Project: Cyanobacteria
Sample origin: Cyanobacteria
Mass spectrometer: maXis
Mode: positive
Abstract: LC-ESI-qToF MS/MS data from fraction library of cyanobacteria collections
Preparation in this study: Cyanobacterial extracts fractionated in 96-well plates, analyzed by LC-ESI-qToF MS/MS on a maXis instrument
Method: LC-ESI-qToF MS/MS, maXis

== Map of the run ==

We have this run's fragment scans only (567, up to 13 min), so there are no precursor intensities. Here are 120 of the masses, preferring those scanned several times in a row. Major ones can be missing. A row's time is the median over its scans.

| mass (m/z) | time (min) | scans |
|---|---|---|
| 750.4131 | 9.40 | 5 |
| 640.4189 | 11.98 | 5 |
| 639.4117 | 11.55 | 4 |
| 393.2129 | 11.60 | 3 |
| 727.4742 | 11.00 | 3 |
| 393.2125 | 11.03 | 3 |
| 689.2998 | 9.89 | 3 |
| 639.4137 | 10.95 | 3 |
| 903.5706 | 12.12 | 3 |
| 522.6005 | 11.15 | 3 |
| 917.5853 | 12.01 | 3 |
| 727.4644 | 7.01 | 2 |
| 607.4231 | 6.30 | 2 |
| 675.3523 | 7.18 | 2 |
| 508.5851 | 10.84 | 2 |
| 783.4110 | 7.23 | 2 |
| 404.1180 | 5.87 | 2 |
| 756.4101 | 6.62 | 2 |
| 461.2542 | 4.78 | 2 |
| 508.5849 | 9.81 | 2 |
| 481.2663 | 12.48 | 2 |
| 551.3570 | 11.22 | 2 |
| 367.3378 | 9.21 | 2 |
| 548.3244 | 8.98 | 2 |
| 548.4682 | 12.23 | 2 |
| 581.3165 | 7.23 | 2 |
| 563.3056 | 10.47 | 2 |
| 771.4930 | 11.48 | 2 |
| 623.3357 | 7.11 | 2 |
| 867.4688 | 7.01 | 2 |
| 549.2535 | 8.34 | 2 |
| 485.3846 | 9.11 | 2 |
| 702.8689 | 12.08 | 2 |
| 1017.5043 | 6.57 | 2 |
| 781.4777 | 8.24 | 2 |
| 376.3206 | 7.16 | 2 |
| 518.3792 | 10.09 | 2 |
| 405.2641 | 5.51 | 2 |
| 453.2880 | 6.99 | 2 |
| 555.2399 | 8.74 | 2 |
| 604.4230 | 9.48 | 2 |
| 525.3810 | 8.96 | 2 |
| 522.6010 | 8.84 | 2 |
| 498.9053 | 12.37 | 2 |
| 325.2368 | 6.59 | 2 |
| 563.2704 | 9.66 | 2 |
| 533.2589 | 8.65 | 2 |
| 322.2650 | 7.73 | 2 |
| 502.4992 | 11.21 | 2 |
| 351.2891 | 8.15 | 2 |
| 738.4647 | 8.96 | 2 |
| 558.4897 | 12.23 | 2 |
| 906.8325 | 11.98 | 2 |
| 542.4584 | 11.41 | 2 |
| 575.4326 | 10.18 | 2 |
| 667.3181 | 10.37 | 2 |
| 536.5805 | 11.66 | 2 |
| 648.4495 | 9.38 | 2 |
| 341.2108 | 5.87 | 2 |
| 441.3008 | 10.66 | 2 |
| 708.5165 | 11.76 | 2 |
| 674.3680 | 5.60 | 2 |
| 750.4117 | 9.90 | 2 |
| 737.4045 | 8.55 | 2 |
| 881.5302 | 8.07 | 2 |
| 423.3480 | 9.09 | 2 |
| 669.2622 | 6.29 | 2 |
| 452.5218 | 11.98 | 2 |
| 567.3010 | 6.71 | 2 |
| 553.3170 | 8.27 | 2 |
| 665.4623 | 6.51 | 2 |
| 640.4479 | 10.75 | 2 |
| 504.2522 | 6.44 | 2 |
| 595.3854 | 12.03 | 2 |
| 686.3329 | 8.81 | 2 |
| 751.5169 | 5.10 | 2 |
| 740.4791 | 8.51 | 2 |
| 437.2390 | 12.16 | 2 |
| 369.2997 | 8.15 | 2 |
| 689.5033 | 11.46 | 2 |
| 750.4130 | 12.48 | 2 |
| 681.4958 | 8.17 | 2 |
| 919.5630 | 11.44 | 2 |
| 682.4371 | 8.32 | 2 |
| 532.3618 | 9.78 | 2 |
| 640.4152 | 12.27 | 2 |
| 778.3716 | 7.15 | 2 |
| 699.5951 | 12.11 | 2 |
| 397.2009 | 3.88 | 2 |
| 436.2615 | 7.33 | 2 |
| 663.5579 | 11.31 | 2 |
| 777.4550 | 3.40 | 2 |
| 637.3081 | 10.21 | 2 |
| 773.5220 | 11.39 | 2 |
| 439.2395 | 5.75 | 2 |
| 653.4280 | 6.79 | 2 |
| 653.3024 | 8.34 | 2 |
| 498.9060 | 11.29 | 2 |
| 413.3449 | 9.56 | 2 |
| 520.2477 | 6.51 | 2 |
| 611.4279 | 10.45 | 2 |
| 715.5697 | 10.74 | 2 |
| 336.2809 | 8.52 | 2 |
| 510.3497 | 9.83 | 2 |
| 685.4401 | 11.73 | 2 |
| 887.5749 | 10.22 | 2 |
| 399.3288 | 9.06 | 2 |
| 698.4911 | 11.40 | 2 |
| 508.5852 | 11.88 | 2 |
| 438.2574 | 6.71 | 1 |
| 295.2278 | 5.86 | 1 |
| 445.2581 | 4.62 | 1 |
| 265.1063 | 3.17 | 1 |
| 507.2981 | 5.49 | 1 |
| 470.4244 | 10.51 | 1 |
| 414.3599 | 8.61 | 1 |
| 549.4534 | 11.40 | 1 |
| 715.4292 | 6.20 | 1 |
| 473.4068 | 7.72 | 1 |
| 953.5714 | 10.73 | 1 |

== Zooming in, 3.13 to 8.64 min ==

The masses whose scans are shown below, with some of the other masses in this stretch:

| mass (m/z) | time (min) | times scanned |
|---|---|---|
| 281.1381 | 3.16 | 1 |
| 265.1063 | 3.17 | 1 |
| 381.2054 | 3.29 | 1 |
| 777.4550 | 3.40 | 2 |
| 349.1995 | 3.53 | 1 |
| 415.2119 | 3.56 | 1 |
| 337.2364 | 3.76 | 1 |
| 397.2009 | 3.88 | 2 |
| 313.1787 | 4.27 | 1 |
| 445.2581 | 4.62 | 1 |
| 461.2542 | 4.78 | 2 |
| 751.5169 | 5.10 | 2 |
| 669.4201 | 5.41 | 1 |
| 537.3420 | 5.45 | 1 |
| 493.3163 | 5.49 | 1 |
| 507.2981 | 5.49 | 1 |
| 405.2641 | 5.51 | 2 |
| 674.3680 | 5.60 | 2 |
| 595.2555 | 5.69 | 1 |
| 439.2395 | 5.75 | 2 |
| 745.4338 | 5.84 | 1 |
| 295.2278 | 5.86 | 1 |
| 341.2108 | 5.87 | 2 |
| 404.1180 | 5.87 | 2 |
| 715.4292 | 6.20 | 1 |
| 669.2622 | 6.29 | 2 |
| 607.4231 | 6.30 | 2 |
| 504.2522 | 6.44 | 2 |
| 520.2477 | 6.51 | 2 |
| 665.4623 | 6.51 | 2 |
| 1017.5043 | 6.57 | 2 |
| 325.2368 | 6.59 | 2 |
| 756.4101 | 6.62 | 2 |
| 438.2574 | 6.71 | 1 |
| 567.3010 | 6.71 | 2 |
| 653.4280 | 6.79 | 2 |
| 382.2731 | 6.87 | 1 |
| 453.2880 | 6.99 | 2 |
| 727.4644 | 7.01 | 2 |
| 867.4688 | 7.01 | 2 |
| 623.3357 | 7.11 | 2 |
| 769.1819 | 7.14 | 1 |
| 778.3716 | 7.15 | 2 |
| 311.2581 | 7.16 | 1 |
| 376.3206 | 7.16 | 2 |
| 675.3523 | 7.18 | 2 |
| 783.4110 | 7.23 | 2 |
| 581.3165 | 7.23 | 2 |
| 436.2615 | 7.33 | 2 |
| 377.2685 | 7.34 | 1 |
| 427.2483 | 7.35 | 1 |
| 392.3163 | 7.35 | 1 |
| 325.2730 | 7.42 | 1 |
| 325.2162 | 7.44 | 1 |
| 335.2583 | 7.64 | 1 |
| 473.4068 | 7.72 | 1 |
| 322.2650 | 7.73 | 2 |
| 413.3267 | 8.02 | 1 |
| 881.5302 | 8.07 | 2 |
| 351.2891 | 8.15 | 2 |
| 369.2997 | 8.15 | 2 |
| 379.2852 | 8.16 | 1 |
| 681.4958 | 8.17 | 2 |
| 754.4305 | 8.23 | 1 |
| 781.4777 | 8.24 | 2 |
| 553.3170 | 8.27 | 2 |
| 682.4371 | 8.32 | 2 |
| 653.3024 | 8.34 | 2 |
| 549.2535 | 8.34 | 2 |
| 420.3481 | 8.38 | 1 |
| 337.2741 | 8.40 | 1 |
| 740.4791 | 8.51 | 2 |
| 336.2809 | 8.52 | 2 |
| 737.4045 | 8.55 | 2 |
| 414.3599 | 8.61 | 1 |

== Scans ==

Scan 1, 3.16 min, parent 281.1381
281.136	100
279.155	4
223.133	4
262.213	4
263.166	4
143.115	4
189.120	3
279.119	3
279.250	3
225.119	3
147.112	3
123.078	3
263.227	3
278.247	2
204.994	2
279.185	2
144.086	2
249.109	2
Tentative composition C15H21O5+. A better scan would help confirm this.

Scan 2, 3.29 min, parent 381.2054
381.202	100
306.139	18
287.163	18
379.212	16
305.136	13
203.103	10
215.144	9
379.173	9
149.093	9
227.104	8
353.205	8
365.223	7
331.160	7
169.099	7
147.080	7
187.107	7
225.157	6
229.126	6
Tentative composition C22H30NaO4+. Another ion of the same compound would help confirm this.

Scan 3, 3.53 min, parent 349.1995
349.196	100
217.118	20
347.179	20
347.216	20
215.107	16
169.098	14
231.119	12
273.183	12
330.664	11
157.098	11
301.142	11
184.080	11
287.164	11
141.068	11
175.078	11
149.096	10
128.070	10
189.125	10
Ion C18H30NaO5+, likely [M+Na]+ of C18H30O5; structure open. A better scan would help confirm this. (p = 0.76).
Peaks:
349.196 = precursor
231.119 = C9H20NaO5+ (C9H10 lost)
217.118 = C12H18NaO2+ (C6H12O3 lost)
189.125 = C11H18NaO+ (C7H12O4 lost)
149.096 = C10H13O+

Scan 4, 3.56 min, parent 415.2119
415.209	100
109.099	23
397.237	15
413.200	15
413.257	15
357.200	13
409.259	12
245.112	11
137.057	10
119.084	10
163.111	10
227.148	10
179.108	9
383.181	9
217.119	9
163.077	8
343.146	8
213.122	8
Tentative composition C24H31O6+. A better scan would help confirm this.

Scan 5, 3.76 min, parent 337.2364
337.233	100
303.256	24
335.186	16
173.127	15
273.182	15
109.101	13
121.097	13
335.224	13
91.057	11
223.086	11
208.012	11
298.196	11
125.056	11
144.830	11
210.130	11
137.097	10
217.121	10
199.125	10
Tentative composition C20H33O4+.

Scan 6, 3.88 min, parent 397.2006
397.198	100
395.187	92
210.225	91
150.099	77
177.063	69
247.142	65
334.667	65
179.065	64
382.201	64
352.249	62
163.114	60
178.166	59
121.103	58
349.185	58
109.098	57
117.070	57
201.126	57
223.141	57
Tentative composition C24H29O5+. Another ion of the same compound would help confirm this. Some main peaks are unassigned, so the spectrum may be mixed.

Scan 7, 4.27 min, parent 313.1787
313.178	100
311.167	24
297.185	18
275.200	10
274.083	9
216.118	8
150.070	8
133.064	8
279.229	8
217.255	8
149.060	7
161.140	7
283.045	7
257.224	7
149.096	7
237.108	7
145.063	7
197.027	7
Tentative composition C18H26NaO3+. Another ion of the same compound would help confirm this.

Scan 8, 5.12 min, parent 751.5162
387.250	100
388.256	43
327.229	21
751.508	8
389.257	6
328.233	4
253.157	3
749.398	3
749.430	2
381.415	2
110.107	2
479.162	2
Tentative composition C44H72NaO8+. (p = 0.85)

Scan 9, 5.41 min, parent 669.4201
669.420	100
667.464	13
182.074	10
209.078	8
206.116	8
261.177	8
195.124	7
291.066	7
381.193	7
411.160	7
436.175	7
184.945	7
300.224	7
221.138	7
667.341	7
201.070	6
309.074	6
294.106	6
Tentative composition C34H62NaO11+. Another ion of the same compound would help confirm this.

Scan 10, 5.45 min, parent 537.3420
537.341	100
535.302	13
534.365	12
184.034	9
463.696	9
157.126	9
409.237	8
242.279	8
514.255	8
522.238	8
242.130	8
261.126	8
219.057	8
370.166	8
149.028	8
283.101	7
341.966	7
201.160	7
Tentative composition C28H50NaO8+. A better scan would help confirm this.

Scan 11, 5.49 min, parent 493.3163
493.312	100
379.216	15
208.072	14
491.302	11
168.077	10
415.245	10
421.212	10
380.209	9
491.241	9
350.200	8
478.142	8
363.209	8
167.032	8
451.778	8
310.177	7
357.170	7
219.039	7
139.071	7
Tentative composition C26H46NaO7+. Another ion of the same compound would help confirm this.

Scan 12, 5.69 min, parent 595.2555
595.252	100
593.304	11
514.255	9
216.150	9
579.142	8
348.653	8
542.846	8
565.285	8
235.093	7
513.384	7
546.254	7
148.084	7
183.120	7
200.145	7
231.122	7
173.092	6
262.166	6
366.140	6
Tentative composition C25H48KO11S+. Another ion of the same compound would help confirm this.

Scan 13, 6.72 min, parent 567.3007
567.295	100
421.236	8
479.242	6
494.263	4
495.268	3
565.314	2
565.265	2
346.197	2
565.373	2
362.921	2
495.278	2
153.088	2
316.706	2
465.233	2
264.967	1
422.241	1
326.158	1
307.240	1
Ion C34H39N4O4+, likely [M+H]+ of C34H38N4O4; structure open. (p = 0.78). Class: Tetrapyrroles and derivatives. A better scan would help confirm this.
Peaks:
567.295 = precursor
495.278 = C31H35N4O2+ (C3H4O2 lost)
495.268 = C32H35N2O3+ (C2H4N2O lost)
479.242 = C30H31N4O2+ (C4H8O2 lost)
465.233 = C29H29N4O2+ (C5H10O2 lost)
153.088 = C4H13N2O4+

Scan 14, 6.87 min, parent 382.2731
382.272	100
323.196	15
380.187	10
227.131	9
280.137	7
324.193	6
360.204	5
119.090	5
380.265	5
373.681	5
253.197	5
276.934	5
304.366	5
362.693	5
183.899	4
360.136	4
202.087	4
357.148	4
Composition C23H37NNaO2+; not identified further. Another ion of the same compound would help confirm this.

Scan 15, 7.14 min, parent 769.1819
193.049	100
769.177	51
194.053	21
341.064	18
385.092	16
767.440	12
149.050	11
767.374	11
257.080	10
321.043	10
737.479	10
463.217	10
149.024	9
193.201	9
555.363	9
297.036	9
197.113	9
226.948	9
[M+H]+ of C40H32O16; best candidate, uncertain: O=C1OCCOC(=O)c2ccc(cc2)C(=O)OCCOC(=O)c2ccc(cc2)C(=O)OCCOC(=O)c2ccc(cc2)C(=O)OCCOC(=O)c2ccc1cc2. (p = 0.68).
Peaks:
769.177 = precursor
385.092 = C20H17O8+
341.064 = C18H13O7+
257.080 = C15H13O4+
193.049 = C10H9O4+
149.024 = C8H5O3+

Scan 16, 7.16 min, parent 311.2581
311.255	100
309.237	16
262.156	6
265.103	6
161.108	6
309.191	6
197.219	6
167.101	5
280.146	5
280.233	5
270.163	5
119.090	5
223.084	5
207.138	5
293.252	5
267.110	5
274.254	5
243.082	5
Tentative composition C19H35O3+. Another ion of the same compound would help confirm this.

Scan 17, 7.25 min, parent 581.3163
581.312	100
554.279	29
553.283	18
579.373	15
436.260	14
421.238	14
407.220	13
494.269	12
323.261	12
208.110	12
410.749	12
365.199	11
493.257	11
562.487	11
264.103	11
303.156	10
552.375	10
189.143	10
Ion C35H41N4O4+, likely [M+H]+ of C35H40N4O4; structure open. A better scan would help confirm this. (p = 0.74).
Peaks:
581.312 = precursor
553.283 = C33H37N4O4+ (C2H4 lost)
494.269 = C33H36NO3+ (C2H5N3O lost)
493.257 = C31H33N4O2+ (C4H8O2 lost)
303.156 = C18H23O4+
264.103 = C17H14NO2+

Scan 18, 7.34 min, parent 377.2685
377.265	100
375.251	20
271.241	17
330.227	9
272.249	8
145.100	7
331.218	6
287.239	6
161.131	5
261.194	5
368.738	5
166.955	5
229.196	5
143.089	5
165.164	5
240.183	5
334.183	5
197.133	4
Tentative composition C23H37O4+.

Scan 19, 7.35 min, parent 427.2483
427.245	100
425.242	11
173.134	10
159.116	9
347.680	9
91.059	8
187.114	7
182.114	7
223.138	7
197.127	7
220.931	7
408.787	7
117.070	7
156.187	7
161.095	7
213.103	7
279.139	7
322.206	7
Tentative composition C24H36NaO5+. A better scan would help confirm this.

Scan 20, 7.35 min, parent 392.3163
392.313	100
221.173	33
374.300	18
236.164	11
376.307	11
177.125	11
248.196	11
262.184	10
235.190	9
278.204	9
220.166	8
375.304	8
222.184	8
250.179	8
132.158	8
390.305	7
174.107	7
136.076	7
Tentative composition C24H42NO3+. A better scan would help confirm this.

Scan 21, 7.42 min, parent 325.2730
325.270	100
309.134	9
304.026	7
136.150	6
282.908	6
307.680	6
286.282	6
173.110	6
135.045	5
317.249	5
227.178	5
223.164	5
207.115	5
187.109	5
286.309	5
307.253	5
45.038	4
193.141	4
Tentative composition C20H37O3+. Possibly formed in the source.

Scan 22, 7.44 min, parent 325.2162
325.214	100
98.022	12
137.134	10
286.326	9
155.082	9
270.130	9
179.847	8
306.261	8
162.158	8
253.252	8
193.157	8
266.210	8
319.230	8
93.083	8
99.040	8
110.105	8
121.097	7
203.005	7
Tentative composition C20H30NaO2+. Another ion of the same compound would help confirm this.

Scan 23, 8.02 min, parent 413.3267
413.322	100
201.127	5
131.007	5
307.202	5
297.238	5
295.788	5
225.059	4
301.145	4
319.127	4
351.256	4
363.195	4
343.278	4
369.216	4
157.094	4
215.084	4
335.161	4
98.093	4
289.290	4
Tentative composition C22H46NaO5+. Another ion of the same compound would help confirm this.

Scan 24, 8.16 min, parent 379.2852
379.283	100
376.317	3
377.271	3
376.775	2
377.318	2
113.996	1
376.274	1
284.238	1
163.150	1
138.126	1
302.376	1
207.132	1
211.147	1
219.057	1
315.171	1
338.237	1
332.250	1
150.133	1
Composition C21H40NaO4+; not identified further. Another ion of the same compound would help confirm this.

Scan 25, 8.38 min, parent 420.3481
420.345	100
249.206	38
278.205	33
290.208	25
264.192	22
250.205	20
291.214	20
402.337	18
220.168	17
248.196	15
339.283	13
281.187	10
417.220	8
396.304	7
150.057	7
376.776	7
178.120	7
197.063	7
Tentative composition C26H46NO3+.

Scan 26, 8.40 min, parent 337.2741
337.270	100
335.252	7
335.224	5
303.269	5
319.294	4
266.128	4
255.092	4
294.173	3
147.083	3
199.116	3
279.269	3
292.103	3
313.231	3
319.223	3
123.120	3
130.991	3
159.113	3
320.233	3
Tentative composition C21H37O3+. A better scan would help confirm this.

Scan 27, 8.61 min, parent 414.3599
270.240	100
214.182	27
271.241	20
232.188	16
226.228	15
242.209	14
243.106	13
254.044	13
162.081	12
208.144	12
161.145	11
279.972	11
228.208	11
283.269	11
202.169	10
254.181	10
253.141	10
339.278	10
Tentative composition C24H48NO4+. A better scan would help confirm this. (p = 0.82).
Peaks:
270.240 = C16H32NO2+ (C8H16O2 lost)
242.209 = C14H28NO2+ (C10H20O2 lost)
232.188 = C12H26NO3+ (C12H22O lost)
214.182 = C12H24NO2+
Possible structures for C24H47NO4 [M+H]+ (probability):
Fusariumin B, CCCCCCCCCCCC(OC(=O)CCCCCCC)C(C)NCC(=O)O, p=15%
other, p=85%

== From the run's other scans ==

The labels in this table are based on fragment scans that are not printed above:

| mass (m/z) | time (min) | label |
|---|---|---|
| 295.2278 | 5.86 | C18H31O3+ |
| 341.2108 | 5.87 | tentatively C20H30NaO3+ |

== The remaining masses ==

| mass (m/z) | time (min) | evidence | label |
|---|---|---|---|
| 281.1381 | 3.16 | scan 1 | tentatively C15H21O5+ |
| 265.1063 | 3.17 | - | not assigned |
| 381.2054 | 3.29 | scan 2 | tentatively C22H30NaO4+ |
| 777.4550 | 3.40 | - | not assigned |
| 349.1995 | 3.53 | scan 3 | probably C18H30O5 [M+Na]+ |
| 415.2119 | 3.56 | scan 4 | tentatively C24H31O6+ |
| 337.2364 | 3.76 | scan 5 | tentatively C20H33O4+ |
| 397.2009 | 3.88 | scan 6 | tentatively C24H29O5+ (the spectrum may be mixed) |
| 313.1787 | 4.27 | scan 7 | tentatively C18H26NaO3+ |
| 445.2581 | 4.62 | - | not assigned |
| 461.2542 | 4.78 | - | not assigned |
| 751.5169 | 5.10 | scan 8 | tentatively C44H72NaO8+ |
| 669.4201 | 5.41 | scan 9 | tentatively C34H62NaO11+ |
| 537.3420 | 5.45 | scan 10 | tentatively C28H50NaO8+ |
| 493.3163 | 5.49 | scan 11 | tentatively C26H46NaO7+ |
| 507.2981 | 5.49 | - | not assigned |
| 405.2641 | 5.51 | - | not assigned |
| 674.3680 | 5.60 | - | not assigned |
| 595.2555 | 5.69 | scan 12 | tentatively C25H48KO11S+ |
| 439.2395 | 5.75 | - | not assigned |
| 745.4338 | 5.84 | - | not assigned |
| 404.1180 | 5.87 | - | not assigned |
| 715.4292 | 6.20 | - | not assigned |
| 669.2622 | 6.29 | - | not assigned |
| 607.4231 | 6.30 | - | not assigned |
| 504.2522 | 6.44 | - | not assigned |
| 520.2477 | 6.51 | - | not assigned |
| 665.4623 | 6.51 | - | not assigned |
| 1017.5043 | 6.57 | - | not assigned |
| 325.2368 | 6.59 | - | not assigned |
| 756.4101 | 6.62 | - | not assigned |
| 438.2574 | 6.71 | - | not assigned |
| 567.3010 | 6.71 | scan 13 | probably C34H38N4O4 [M+H]+ |
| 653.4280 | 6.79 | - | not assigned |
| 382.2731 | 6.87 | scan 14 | probably C23H37NNaO2+ |
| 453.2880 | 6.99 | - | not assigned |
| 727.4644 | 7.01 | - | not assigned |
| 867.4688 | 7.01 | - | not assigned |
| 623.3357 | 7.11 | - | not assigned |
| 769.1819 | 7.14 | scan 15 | tentatively O=C1OCCOC(=O)c2ccc(cc2)C(=O)OCCOC(=O)c2ccc(cc2)C(=O)OCCOC(=O)c2ccc(cc2)C(=O)OCCOC(=O)c2ccc1cc2, C40H32O16 [M+H]+, usually a lab contaminant |
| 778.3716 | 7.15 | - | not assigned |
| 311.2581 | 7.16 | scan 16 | tentatively C19H35O3+ |
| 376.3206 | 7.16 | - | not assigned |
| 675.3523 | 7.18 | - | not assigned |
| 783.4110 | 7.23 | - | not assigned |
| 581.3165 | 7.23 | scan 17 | probably C35H40N4O4 [M+H]+ |
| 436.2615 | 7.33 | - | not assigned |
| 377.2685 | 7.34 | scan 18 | tentatively C23H37O4+ |
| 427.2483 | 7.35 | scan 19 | tentatively C24H36NaO5+ |
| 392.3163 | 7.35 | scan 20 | tentatively C24H42NO3+ |
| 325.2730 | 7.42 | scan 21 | tentatively C20H37O3+ |
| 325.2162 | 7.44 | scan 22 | tentatively C20H30NaO2+ |
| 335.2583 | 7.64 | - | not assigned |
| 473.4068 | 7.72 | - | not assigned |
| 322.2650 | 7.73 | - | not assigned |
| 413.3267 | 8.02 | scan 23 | tentatively C22H46NaO5+ |
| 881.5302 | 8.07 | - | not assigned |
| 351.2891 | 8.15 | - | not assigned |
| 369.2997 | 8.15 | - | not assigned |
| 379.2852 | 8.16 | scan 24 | probably C21H40NaO4+ |
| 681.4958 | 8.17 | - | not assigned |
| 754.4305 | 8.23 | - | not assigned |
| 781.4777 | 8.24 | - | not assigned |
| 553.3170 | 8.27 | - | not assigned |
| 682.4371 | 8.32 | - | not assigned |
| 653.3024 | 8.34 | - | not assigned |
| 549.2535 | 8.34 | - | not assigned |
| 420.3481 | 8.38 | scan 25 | tentatively C26H46NO3+ |
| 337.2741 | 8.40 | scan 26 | tentatively C21H37O3+ |
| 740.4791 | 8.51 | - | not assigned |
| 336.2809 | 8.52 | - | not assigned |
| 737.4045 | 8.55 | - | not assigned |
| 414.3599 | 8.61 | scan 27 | tentatively C24H48NO4+ |